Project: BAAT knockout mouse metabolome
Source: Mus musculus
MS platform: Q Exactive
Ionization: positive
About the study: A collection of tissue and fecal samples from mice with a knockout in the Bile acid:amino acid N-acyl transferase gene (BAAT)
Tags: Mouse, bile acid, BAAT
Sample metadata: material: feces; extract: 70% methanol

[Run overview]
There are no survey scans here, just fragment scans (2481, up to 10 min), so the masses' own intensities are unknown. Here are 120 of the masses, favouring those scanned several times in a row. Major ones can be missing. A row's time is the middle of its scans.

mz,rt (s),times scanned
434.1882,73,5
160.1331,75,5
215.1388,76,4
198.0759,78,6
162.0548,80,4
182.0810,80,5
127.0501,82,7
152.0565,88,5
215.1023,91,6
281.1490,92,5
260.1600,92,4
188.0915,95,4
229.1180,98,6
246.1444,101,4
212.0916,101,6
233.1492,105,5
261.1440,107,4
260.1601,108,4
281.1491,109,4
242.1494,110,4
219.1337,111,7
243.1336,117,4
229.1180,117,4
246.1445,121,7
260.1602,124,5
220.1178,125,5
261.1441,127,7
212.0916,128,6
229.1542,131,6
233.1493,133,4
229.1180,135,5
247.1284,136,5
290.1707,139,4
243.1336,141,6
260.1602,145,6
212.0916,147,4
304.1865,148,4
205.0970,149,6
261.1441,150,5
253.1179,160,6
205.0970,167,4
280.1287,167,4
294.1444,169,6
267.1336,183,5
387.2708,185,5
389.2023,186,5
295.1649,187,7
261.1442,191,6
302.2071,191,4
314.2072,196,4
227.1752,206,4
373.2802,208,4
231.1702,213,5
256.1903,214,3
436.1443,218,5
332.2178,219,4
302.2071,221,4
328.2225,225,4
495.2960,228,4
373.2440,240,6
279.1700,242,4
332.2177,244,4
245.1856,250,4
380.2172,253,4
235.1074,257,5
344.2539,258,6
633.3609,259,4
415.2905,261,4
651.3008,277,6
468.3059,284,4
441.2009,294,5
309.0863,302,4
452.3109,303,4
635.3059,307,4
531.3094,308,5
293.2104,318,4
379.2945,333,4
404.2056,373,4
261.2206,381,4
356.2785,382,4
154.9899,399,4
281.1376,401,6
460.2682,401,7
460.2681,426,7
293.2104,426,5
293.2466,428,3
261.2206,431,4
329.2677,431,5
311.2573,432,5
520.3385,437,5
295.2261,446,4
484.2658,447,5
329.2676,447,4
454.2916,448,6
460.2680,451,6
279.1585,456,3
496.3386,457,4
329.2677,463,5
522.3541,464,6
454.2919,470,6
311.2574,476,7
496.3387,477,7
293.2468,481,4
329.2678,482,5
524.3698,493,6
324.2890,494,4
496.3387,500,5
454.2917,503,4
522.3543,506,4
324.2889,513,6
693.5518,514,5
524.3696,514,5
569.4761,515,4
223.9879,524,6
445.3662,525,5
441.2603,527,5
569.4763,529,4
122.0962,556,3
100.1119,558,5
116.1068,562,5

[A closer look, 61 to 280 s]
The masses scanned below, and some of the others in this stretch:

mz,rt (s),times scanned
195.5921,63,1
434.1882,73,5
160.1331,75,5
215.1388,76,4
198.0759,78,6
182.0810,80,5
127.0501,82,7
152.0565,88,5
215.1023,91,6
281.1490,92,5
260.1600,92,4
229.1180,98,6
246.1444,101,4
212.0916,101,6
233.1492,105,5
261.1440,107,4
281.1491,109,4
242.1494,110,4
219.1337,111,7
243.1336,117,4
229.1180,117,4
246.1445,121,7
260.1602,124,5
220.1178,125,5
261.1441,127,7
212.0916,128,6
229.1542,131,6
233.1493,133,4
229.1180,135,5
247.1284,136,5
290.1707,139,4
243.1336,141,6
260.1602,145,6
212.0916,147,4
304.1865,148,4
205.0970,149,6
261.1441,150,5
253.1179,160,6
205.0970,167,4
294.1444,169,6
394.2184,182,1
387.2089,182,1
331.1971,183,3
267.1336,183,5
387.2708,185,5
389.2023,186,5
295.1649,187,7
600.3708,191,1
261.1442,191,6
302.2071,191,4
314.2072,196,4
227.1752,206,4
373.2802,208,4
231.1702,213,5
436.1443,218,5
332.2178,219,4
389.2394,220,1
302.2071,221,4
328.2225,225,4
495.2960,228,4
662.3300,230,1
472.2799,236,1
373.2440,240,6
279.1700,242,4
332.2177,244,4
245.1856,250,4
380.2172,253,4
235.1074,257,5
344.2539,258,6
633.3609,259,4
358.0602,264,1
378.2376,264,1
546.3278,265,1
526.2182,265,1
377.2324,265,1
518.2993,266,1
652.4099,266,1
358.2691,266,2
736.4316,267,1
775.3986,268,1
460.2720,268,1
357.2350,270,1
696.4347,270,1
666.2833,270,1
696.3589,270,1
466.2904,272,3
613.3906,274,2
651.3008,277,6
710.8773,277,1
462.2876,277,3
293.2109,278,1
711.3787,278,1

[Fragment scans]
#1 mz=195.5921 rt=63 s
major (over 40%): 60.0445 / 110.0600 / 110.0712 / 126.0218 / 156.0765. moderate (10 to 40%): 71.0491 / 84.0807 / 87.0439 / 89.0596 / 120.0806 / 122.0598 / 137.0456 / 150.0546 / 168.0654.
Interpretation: Unknown.

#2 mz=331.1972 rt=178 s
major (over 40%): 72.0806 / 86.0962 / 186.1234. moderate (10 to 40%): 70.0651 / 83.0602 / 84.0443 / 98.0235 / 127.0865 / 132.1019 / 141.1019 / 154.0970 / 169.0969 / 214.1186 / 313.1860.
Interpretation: [M+H]+ of C14H26N4O5; a weak lead is Asn-Val-Val, CC(C)C(NC(=O)C(NC(=O)C(N)CC(N)=O)C(C)C)C(=O)O or something close to it. Confidence 0.51. Likely class: Polypeptides.
Annotated peaks: 313.1860: C14H25N4O4+ | 214.1186: C9H16N3O3+ | 186.1234: C8H16N3O2+ | 169.0969: C8H13N2O2+ | 154.0970: C7H12N3O+ | 141.1019: C7H13N2O+ | 132.1019: C6H14NO2+ | 127.0865: C6H11N2O+ | 98.0235: C4H4NO2+ | 86.0962: C5H12N+ | 84.0443: C4H6NO+ | 83.0602: C4H7N2+ | 72.0806: C4H10N+ | 70.0651: C4H8N+
Chance of each structure for C14H26N4O5 [M+H]+: Asn-Val-Val, CC(C)C(NC(=O)C(NC(=O)C(N)CC(N)=O)C(C)C)C(=O)O 35% | Gln-Ala-Leu, CC(C)CC(NC(=O)C(C)NC(=O)C(N)CCC(N)=O)C(=O)O 4% | not listed 61%

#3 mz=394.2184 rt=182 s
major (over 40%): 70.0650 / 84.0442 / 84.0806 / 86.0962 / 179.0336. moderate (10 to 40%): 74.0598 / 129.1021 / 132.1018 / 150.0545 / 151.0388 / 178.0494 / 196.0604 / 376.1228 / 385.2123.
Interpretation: Low-mass fragments fit 132.1018 C6H14NO2+, 129.1021 C6H13N2O+, 86.0962 C5H12N+, 84.0806 C5H10N+, 84.0442 C4H6NO+, 74.0598 C3H8NO+, 70.0650 C4H8N+.

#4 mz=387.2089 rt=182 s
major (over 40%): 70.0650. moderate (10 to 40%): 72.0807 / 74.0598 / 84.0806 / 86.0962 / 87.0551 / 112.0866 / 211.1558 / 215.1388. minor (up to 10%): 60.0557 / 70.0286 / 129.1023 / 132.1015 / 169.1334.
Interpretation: Low-mass fragments fit 169.1334 C9H17N2O+, 132.1015 C6H14NO2+, 129.1023 C6H13N2O+, 112.0866 C5H10N3+, 87.0551 C3H7N2O+, 86.0962 C5H12N+, 84.0806 C5H10N+, 74.0598 C3H8NO+, 72.0807 C4H10N+, 70.0650 C4H8N+, 70.0286 C3H4NO+.

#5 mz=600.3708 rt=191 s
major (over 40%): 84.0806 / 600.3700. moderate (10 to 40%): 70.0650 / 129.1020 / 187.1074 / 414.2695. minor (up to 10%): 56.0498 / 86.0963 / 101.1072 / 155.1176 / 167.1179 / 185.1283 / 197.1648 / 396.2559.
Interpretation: C27H50N7O8+; most likely C27H49N7O8 as [M+H]+. No structure assigned. Confidence 0.88. Likely class: Carboxylic acids and derivatives.
Annotated peaks: 600.3700: C27H50N7O8+ precursor | 414.2695: C19H36N5O5+ | 396.2559: C14H34N7O6+ | 197.1648: C11H21N2O+ | 187.1074: C8H15N2O3+ | 185.1283: C9H17N2O2+ | 167.1179: C9H15N2O+ | 129.1020: C6H13N2O+ | 101.1072: C5H13N2+ | 86.0963: C5H12N+ | 84.0806: C5H10N+ | 70.0650: C4H8N+

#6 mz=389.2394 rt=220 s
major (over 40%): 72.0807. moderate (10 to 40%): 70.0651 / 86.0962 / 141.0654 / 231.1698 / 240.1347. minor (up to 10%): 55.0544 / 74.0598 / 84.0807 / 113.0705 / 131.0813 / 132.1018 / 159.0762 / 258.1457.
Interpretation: C17H33N4O6+; most likely C17H32N4O6 as [M+H]+. No structure assigned. Confidence 0.91. Likely class: Polypeptides. A better scan would help confirm this.
Annotated peaks: 240.1347: C11H18N3O3+ | 231.1698: C11H23N2O3+ | 159.0762: C6H11N2O3+ | 141.0654: C6H9N2O2+ | 132.1018: C6H14NO2+ | 131.0813: C5H11N2O2+ | 113.0705: C5H9N2O+ | 86.0962: C5H12N+ | 84.0807: C5H10N+ | 74.0598: C3H8NO+ | 72.0807: C4H10N+ | 70.0651: C4H8N+ | 55.0544: C4H7+
Chance of each structure for C17H32N4O6 [M+H]+: CC(C)CC(NC(=O)C(NC(=O)CN)C(C)O)C(=O)NC(C(=O)O)C(C)C (in silico) 15% | not listed 85%

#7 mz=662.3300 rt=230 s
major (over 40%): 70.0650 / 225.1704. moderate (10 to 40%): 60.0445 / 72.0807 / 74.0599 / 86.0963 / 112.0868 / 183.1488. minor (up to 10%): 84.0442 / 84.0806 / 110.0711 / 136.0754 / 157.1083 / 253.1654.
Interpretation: Low-mass fragments fit 157.1083 C6H13N4O+, 136.0754 C8H10NO+, 112.0868 C5H10N3+, 110.0711 C5H8N3+, 86.0963 C5H12N+, 84.0806 C5H10N+, 84.0442 C4H6NO+, 74.0599 C3H8NO+, 72.0807 C4H10N+, 70.0650 C4H8N+, 60.0445 C2H6NO+.

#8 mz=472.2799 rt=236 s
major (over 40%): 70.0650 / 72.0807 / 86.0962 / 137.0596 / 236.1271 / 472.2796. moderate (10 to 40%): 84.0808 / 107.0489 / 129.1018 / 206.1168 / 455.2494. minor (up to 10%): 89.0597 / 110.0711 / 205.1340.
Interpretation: C26H38N3O5+; most likely C26H37N3O5 as [M+H]+. No structure assigned. Confidence 0.85. Likely class: Phenols. A better scan would help confirm this.
Annotated peaks: 472.2796: C26H38N3O5+ precursor | 236.1271: C13H18NO3+ | 206.1168: C12H16NO2+ | 205.1340: C12H17N2O+ | 137.0596: C8H9O2+ | 129.1018: C6H13N2O+ | 110.0711: C5H8N3+ | 107.0489: C7H7O+ | 86.0962: C5H12N+ | 84.0808: C5H10N+ | 72.0807: C4H10N+ | 70.0650: C4H8N+
Chance of each structure for C26H37N3O5 [M+H]+: COc1cc(CCC(=O)NCCCN(CCCCN)C(=O)CCc2ccc(O)cc2)ccc1O (in silico) 10% | COc1cc(CCC(=O)N(CCCCN)CCCNC(=O)CCc2ccc(O)cc2)ccc1O (in silico) 4% | not listed 86%

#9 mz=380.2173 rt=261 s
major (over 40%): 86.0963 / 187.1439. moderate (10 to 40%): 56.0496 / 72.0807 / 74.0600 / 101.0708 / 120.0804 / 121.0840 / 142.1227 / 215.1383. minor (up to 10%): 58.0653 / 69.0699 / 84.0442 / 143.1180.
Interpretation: [M+H]+ of C19H29N3O5; a weak lead is Thr-Ile-Phe, CCC(C)C(NC(=O)C(N)C(C)O)C(=O)NC(Cc1ccccc1)C(=O)O or something close to it. Confidence 0.52. Likely class: Polypeptides.
Annotated peaks: 215.1383: C10H19N2O3+ | 187.1439: C9H19N2O2+ | 143.1180: C7H15N2O+ | 142.1227: C8H16NO+ | 120.0804: C8H10N+ | 101.0708: C4H9N2O+ | 86.0963: C5H12N+ | 84.0442: C4H6NO+ | 74.0600: C3H8NO+ | 72.0807: C4H10N+ | 69.0699: C5H9+ | 58.0653: C3H8N+ | 56.0496: C3H6N+
Chance of each structure for C19H29N3O5 [M+H]+: Thr-Ile-Phe, CCC(C)C(NC(=O)C(N)C(C)O)C(=O)NC(Cc1ccccc1)C(=O)O 44% | Thr-Leu-Phe, CC(C)CC(NC(=O)C(N)C(C)O)C(=O)NC(Cc1ccccc1)C(=O)O 7% | not listed 49%

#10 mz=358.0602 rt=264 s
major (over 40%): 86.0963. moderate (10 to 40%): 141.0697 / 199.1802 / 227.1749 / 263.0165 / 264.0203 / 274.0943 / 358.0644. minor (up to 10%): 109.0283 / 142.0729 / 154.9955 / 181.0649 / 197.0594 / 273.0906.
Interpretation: Likely metal adduct ion. Confidence 0.66.

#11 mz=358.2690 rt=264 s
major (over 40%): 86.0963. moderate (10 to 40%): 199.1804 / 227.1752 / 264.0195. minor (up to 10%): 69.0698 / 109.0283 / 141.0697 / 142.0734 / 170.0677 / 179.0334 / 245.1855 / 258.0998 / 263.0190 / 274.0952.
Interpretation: C18H36N3O4+; most likely C18H35N3O4 as [M+H]+. No structure assigned. Confidence 0.97.
Annotated peaks: 245.1855: C12H25N2O3+ | 227.1752: C12H23N2O2+ | 199.1804: C11H23N2O+ | 141.0697: C11H9+ | 86.0963: C5H12N+ | 69.0698: C5H9+
Chance of each structure for C18H35N3O4 [M+H]+: Ile-Ile-Ile, CCC(C)C(N)C(=O)NC(C(=O)NC(C(=O)O)C(C)CC)C(C)CC 9% | Leu-leu-leu, CC(C)CC(N)C(=O)NC(CC(C)C)C(=O)NC(CC(C)C)C(=O)O 8% | Ile-Leu-Ile, CCC(C)C(N)C(=O)NC(CC(C)C)C(=O)NC(C(=O)O)C(C)CC 4% | Ile-Ile-Leu, CCC(C)C(N)C(=O)NC(C(=O)NC(CC(C)C)C(=O)O)C(C)CC 3% | not listed 76%

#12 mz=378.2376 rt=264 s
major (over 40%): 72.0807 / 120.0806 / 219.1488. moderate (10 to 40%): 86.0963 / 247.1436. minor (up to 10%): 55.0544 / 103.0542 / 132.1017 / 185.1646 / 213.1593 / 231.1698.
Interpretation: [M+H]+ of C20H31N3O4; a weak lead is Phe-Leu-Val, CC(C)CC(NC(=O)C(N)Cc1ccccc1)C(=O)NC(C(=O)O)C(C)C or something close to it. Confidence 0.53. Likely class: Polypeptides.
Annotated peaks: 247.1436: C14H19N2O2+ | 219.1488: C13H19N2O+ | 185.1646: C10H21N2O+ | 120.0806: C8H10N+ | 86.0963: C5H12N+ | 72.0807: C4H10N+

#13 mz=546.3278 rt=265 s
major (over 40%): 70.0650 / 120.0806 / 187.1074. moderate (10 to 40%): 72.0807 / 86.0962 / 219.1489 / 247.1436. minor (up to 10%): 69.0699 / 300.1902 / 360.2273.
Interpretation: C28H44N5O6+; most likely C28H43N5O6 as [M+H]+. No structure assigned. Confidence 0.89. Likely class: Polypeptides.
Annotated peaks: 360.2273: C20H30N3O3+ | 300.1902: C14H26N3O4+ | 247.1436: C14H19N2O2+ | 219.1489: C13H19N2O+ | 187.1074: C8H15N2O3+ | 120.0806: C8H10N+ | 86.0962: C5H12N+ | 72.0807: C4H10N+ | 70.0650: C4H8N+

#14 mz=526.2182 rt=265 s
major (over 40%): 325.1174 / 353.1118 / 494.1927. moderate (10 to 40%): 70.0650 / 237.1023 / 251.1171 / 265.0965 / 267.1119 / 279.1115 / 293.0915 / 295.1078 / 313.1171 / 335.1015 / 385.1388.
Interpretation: Mass differences fit CH4O to 494.1927. Low-mass fragments fit 70.0650 C4H8N+.

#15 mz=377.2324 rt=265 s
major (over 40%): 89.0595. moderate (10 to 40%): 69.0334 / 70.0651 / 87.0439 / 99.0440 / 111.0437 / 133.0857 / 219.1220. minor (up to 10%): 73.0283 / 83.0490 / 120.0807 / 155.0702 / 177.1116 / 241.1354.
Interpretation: Low-mass fragments fit 155.0702 C8H11O3+, 133.0857 C6H13O3+, 120.0807 C8H10N+, 111.0437 C6H7O2+, 99.0440 C5H7O2+, 89.0595 C4H9O2+, 87.0439 C4H7O2+, 83.0490 C5H7O+, 73.0283 C3H5O2+, 70.0651 C4H8N+, 69.0334 C4H5O+.

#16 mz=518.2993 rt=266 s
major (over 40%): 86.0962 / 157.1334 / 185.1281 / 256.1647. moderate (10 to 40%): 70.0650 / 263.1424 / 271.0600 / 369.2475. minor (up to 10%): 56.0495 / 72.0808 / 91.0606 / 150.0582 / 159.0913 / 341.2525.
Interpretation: Best ion formula, uncertain: C23H44N5O6S+. Confidence 0.83.
Annotated peaks: 369.2475: C18H33N4O4+ | 256.1647: C12H22N3O3+ | 185.1281: C9H17N2O2+ | 159.0913: C10H11N2+ | 157.1334: C8H17N2O+ | 150.0582: C5H12NO2S+ | 86.0962: C5H12N+ | 72.0808: C4H10N+ | 70.0650: C4H8N+ | 56.0495: C3H6N+
Chance of each structure for C23H43N5O6S [M+H]+: CSCCC(NC(=O)C(CC(C)C)NC(=O)C(C)NC(=O)C(CC(C)C)NC(=O)C(C)N)C(=O)O (in silico) 10% | not listed 90%

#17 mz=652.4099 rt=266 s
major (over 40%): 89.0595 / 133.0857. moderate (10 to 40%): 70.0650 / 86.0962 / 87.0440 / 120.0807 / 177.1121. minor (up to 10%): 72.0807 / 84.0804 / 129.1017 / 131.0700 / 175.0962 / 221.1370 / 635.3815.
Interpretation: Best ion formula, uncertain: C28H62NO15+. Confidence 0.90. Likely class: Organooxygen compounds.
Annotated peaks: 635.3815: C28H59O15+ | 221.1370: C10H21O5+ | 177.1121: C8H17O4+ | 175.0962: C8H15O4+ | 133.0857: C6H13O3+ | 89.0595: C4H9O2+ | 87.0440: C4H7O2+

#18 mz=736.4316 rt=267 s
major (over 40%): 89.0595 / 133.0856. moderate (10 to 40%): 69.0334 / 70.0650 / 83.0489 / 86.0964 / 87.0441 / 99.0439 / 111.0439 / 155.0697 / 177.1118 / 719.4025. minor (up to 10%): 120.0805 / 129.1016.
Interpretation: Best ion formula, uncertain: C32H66NO17+. Confidence 0.88.
Annotated peaks: 719.4025: C32H63O17+ | 177.1118: C8H17O4+ | 155.0697: C8H11O3+ | 133.0856: C6H13O3+ | 111.0439: C6H7O2+ | 99.0439: C5H7O2+ | 89.0595: C4H9O2+ | 87.0441: C4H7O2+ | 83.0489: C5H7O+ | 69.0334: C4H5O+

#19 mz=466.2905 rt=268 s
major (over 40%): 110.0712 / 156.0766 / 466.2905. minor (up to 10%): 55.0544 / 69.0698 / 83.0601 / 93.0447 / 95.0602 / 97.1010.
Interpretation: Best ion formula, uncertain: C24H40N3O6+. Confidence 0.64. Likely class: Carboxylic acids and derivatives.
Annotated peaks: 466.2905: C24H40N3O6+ precursor | 156.0766: C6H10N3O2+ | 110.0712: C5H8N3+ | 95.0602: C5H7N2+ | 93.0447: C5H5N2+ | 83.0601: C4H7N2+

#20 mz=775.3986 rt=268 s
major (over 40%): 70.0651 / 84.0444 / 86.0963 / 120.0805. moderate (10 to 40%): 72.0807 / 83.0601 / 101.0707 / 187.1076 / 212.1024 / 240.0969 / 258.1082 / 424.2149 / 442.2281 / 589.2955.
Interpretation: C36H55N8O11+; most likely C36H54N8O11 as [M+H]+. No structure assigned. Confidence 0.88. Likely class: Polypeptides.
Annotated peaks: 589.2955: C28H41N6O8+ | 424.2149: C14H30N7O8+ | 258.1082: C10H16N3O5+ | 240.0969: C10H14N3O4+ | 212.1024: C9H14N3O3+ | 187.1076: C8H15N2O3+ | 120.0805: C8H10N+ | 101.0707: C4H9N2O+ | 86.0963: C5H12N+ | 84.0444: C4H6NO+ | 83.0601: C4H7N2+ | 72.0807: C4H10N+ | 70.0651: C4H8N+
Chance of each structure for C36H54N8O11 [M+H]+: CC(C)CC(NC(=O)C(CCC(=O)O)NC(=O)C(N)CCC(N)=O)C(=O)NC(C)C(=O)NC(Cc1ccccc1)C(=O)N1CCCC1C(=O)NC(C)C(=O)O (in silico) 11% | not listed 89%

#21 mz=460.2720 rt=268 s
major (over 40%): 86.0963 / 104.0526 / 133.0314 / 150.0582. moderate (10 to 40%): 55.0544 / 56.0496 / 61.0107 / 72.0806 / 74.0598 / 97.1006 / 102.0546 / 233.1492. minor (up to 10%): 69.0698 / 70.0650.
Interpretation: Best ion formula, uncertain: C23H42NO6S+. Confidence 0.76. Likely class: Carboxylic acids and derivatives.
Annotated peaks: 150.0582: C5H12NO2S+ | 133.0314: C5H9O2S+ | 104.0526: C4H10NS+ | 102.0546: C4H8NO2+ | 97.1006: C7H13+ | 86.0963: C5H12N+ | 74.0598: C3H8NO+ | 72.0806: C4H10N+ | 70.0650: C4H8N+ | 69.0698: C5H9+ | 61.0107: C2H5S+ | 56.0496: C3H6N+ | 55.0544: C4H7+

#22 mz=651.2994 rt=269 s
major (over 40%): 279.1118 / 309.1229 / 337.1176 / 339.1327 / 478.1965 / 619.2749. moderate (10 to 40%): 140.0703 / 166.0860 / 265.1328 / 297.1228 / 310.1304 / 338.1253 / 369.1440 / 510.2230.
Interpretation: C34H43N4O9+; most likely C34H42N4O9 as [M+H]+. No structure assigned. Confidence 0.80. Likely class: Tetrapyrroles and derivatives.
Annotated peaks: 619.2749: C33H39N4O8+ | 510.2230: C27H32N3O7+ | 478.1965: C26H28N3O6+ | 369.1440: C20H21N2O5+ | 339.1327: C19H19N2O4+ | 338.1253: C19H18N2O4+• | 337.1176: C19H17N2O4+ | 310.1304: C18H18N2O3+• | 309.1229: C18H17N2O3+ | 297.1228: C17H17N2O3+ | 279.1118: C17H15N2O2+ | 265.1328: C17H17N2O+ | 166.0860: C9H12NO2+ | 140.0703: C7H10NO2+
Chance of each structure for C34H42N4O9 [M+H]+: COC(=O)C1C(=O)c2c([nH]c(CC3NC(=O)C(C)=C3CCO)c2C)C1c1[nH]c(CC2NC(=O)C(CCO)=C2C)c(C)c1CCC(=O)O (in silico) 6% | COC(=O)C1C(=O)c2c([nH]c(Cc3[nH]c(C=O)c(C)c3CCO)c2C)C1c1[nH]c(CC2NC(=O)C(CO)C2C)c(C)c1CCC(=O)O (in silico) 4% | not listed 90%

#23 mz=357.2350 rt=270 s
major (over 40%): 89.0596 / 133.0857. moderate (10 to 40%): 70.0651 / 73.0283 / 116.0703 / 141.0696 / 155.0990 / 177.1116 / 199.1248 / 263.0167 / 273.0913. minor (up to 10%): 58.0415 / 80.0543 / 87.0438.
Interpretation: Low-mass fragments fit 141.0696 C11H9+, 133.0857 C6H13O3+, 116.0703 C5H10NO2+, 89.0596 C4H9O2+, 87.0438 C4H7O2+, 73.0283 C3H5O2+, 70.0651 C4H8N+.

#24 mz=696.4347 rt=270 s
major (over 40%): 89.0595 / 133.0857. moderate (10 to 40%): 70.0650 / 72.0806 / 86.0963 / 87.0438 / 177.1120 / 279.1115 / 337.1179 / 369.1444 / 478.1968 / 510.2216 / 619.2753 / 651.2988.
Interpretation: Best ion formula, uncertain: C30H66NO16+. Confidence 0.76.
Annotated peaks: 177.1120: C8H17O4+ | 133.0857: C6H13O3+ | 89.0595: C4H9O2+ | 87.0438: C4H7O2+

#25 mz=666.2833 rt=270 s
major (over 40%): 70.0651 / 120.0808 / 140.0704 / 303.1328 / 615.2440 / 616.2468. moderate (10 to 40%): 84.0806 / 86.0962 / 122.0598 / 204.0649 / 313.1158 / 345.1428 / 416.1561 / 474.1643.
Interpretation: C34H41N4O10+; most likely C34H40N4O10 as [M+H]+. No structure assigned. What was isolated is the M+1 isotope of that ion. Confidence 0.85.

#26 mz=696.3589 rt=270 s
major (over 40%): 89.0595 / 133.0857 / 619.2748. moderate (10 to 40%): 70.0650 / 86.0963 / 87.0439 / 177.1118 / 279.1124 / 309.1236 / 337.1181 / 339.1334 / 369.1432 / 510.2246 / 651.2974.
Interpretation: Low-mass fragments fit 133.0857 C6H13O3+, 89.0595 C4H9O2+, 87.0439 C4H7O2+, 86.0963 C5H12N+, 70.0650 C4H8N+.

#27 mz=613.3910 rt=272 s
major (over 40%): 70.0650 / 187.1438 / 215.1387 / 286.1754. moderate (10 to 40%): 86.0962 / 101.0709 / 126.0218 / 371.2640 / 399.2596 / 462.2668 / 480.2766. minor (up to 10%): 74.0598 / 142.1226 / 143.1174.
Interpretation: [M+H]+ of C29H52N6O8; a weak lead is CCC(C)C(NC(=O)C(N)C(C)O)C(=O)NC(CC(C)C)C(=O)NC(C)C(=O)N1CCCC1C(=O)NC(C(=O)O)C(C)C or something close to it. Confidence 0.52.
Annotated peaks: 462.2668: C20H38N4O8+• | 399.2596: C19H35N4O5+ | 371.2640: C18H35N4O4+ | 286.1754: C13H24N3O4+ | 215.1387: C10H19N2O3+ | 187.1438: C9H19N2O2+ | 143.1174: C7H15N2O+ | 142.1226: C8H16NO+ | 101.0709: C4H9N2O+ | 86.0962: C5H12N+ | 74.0598: C3H8NO+ | 70.0650: C4H8N+

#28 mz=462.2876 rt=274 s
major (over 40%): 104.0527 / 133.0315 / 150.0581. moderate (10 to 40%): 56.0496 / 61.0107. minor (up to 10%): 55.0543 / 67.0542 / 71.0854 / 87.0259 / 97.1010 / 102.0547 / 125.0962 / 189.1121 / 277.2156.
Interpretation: Best ion formula, uncertain: C23H44NO6S+. Confidence 0.72.
Annotated peaks: 189.1121: C9H17O4+ | 150.0581: C5H12NO2S+ | 133.0315: C5H9O2S+ | 125.0962: C8H13O+ | 104.0527: C4H10NS+ | 102.0547: C4H8NO2+ | 97.1010: C7H13+ | 87.0259: C4H7S+ | 71.0854: C5H11+ | 61.0107: C2H5S+ | 56.0496: C3H6N+ | 55.0543: C4H7+

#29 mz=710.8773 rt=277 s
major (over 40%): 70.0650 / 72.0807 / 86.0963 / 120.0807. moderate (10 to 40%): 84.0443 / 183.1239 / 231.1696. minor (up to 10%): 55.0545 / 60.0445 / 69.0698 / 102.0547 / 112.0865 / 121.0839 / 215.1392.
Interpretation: Low-mass fragments fit 120.0807 C8H10N+, 112.0865 C5H10N3+, 102.0547 C4H8NO2+, 86.0963 C5H12N+, 84.0443 C4H6NO+, 72.0807 C4H10N+, 70.0650 C4H8N+, 69.0698 C5H9+, 60.0445 C2H6NO+, 55.0545 C4H7+.

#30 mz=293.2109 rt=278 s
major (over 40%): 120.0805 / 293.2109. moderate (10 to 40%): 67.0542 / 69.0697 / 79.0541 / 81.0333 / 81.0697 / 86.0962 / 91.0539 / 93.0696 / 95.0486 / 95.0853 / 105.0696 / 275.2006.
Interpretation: Mass differences fit H2O to 275.2006. Low-mass fragments fit 105.0696 C8H9+, 95.0853 C7H11+, 95.0486 C6H7O+, 93.0696 C7H9+, 91.0539 C7H7+, 86.0962 C5H12N+, 81.0697 C6H9+, 81.0333 C5H5O+, 79.0541 C6H7+, 69.0697 C5H9+, 67.0542 C5H7+.

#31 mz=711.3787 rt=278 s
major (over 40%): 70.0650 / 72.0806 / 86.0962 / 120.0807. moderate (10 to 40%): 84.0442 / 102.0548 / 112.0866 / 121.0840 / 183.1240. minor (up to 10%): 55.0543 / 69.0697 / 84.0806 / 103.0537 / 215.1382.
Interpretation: Low-mass fragments fit 120.0807 C8H10N+, 112.0866 C5H10N3+, 103.0537 C8H7+, 102.0548 C4H8NO2+, 86.0962 C5H12N+, 84.0806 C5H10N+, 84.0442 C4H6NO+, 72.0806 C4H10N+, 70.0650 C4H8N+, 69.0697 C5H9+, 55.0543 C4H7+.

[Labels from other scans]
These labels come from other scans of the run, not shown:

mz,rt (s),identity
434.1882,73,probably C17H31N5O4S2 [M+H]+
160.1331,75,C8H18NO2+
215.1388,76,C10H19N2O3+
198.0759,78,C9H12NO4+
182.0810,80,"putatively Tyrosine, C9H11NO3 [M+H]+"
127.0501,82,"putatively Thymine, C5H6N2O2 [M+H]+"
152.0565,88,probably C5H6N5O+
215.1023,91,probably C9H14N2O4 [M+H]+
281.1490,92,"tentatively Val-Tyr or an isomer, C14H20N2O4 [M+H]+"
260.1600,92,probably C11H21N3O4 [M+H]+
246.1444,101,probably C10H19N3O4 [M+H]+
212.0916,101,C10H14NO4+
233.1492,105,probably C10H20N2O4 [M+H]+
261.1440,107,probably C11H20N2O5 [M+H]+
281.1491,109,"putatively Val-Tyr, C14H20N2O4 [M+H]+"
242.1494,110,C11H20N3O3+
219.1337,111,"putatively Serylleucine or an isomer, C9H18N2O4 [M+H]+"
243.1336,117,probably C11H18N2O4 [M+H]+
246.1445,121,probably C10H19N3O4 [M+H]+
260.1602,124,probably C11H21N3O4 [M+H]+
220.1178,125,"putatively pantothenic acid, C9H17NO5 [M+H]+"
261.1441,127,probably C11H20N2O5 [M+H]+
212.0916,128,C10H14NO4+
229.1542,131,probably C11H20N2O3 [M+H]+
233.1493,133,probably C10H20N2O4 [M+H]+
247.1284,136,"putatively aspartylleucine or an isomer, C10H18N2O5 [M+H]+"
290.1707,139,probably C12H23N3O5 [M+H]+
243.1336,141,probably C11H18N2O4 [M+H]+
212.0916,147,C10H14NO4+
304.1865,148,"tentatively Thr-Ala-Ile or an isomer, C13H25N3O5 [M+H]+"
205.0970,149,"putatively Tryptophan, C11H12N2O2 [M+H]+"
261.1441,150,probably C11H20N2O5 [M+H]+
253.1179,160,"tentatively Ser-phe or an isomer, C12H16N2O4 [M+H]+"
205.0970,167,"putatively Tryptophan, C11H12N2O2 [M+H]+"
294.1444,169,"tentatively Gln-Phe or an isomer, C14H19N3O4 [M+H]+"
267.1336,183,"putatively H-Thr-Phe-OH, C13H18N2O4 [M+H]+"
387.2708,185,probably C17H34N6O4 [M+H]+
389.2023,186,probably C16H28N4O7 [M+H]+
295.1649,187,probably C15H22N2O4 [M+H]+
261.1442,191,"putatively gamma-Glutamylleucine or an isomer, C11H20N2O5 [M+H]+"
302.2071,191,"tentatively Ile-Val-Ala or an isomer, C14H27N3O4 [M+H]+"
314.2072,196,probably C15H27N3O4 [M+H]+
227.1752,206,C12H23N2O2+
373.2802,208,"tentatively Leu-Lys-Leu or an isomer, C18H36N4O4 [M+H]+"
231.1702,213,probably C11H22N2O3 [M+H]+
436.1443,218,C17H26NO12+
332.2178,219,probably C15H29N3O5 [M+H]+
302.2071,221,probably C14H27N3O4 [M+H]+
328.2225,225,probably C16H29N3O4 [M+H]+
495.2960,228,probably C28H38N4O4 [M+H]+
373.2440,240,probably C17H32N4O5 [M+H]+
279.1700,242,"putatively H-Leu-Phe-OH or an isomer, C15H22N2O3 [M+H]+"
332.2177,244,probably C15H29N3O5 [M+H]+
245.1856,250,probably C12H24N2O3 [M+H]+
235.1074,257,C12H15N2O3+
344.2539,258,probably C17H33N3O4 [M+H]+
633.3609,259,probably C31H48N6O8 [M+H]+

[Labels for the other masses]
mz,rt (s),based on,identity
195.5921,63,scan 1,unknown
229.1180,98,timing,probably [M+H-NH3]+ of the molecule that gives 246.1444 (C10H19N3O4)
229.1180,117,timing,probably [M+H-NH3]+ of the molecule that gives 246.1445 (C10H19N3O4)
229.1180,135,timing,probably [M+H-H2O]+ of the molecule that gives 247.1284 (putatively aspartylleucine or an isomer)
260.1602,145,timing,probably [M+NH4]+ of the molecule that gives 243.1336 (C11H18N2O4)
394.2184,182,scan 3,unknown
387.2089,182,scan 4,unknown
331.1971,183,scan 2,"tentatively Asn-Val-Val or an isomer, C14H26N4O5 [M+H]+"
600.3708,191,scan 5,probably C27H49N7O8 [M+H]+
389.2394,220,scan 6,probably C17H32N4O6 [M+H]+
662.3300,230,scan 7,unknown
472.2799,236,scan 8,probably C26H37N3O5 [M+H]+
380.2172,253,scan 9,"tentatively Thr-Ile-Phe or an isomer, C19H29N3O5 [M+H]+"
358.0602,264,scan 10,probably a metal adduct ion
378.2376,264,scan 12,"tentatively Phe-Leu-Val or an isomer, C20H31N3O4 [M+H]+"
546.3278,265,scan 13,probably C28H43N5O6 [M+H]+
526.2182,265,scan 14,unknown
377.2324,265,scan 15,unknown
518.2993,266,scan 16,tentatively C23H44N5O6S+
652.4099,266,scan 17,"tentatively C28H62NO15+, in a PEG-type series, so probably a contaminant"
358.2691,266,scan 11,probably C18H35N3O4 [M+H]+
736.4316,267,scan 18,"tentatively C32H66NO17+, in a PEG-type series, so probably a contaminant"
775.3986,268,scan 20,probably C36H54N8O11 [M+H]+
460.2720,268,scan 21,tentatively C23H42NO6S+
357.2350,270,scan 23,unknown
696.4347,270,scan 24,"tentatively C30H66NO16+, in a PEG-type series, so probably a contaminant"
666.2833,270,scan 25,perhaps an isotope peak of C34H41N4O10+
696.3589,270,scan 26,unknown
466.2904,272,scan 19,tentatively C24H40N3O6+
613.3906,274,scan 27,"tentatively CCC(C)C(NC(=O)C(N)C(C)O)C(=O)NC(CC(C)C)C(=O)NC(C)C(=O)N1CCCC1C(=O)NC(C(=O)O)C(C)C or an isomer, C29H52N6O8 [M+H]+"
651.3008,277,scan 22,probably C34H42N4O9 [M+H]+
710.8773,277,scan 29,unknown
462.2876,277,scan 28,tentatively C23H44NO6S+
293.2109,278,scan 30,unknown
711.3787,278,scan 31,unknown

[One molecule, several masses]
- At 101 s, 2 masses probably come from one molecule, C10H19N3O4: 246.1444 [M+H]+ and 229.1180 [M+H-NH3]+.
- At 121 s, 2 masses probably come from one molecule, C10H19N3O4: 246.1445 [M+H]+ and 229.1180 [M+H-NH3]+.
- At 136 s, 2 masses probably come from one molecule, putatively aspartylleucine or an isomer (C10H18N2O5): 247.1284 [M+H]+ and 229.1180 [M+H-H2O]+.
- At 141 s, 2 masses probably come from one molecule, C11H18N2O4: 243.1336 [M+H]+ and 260.1602 [M+NH4]+.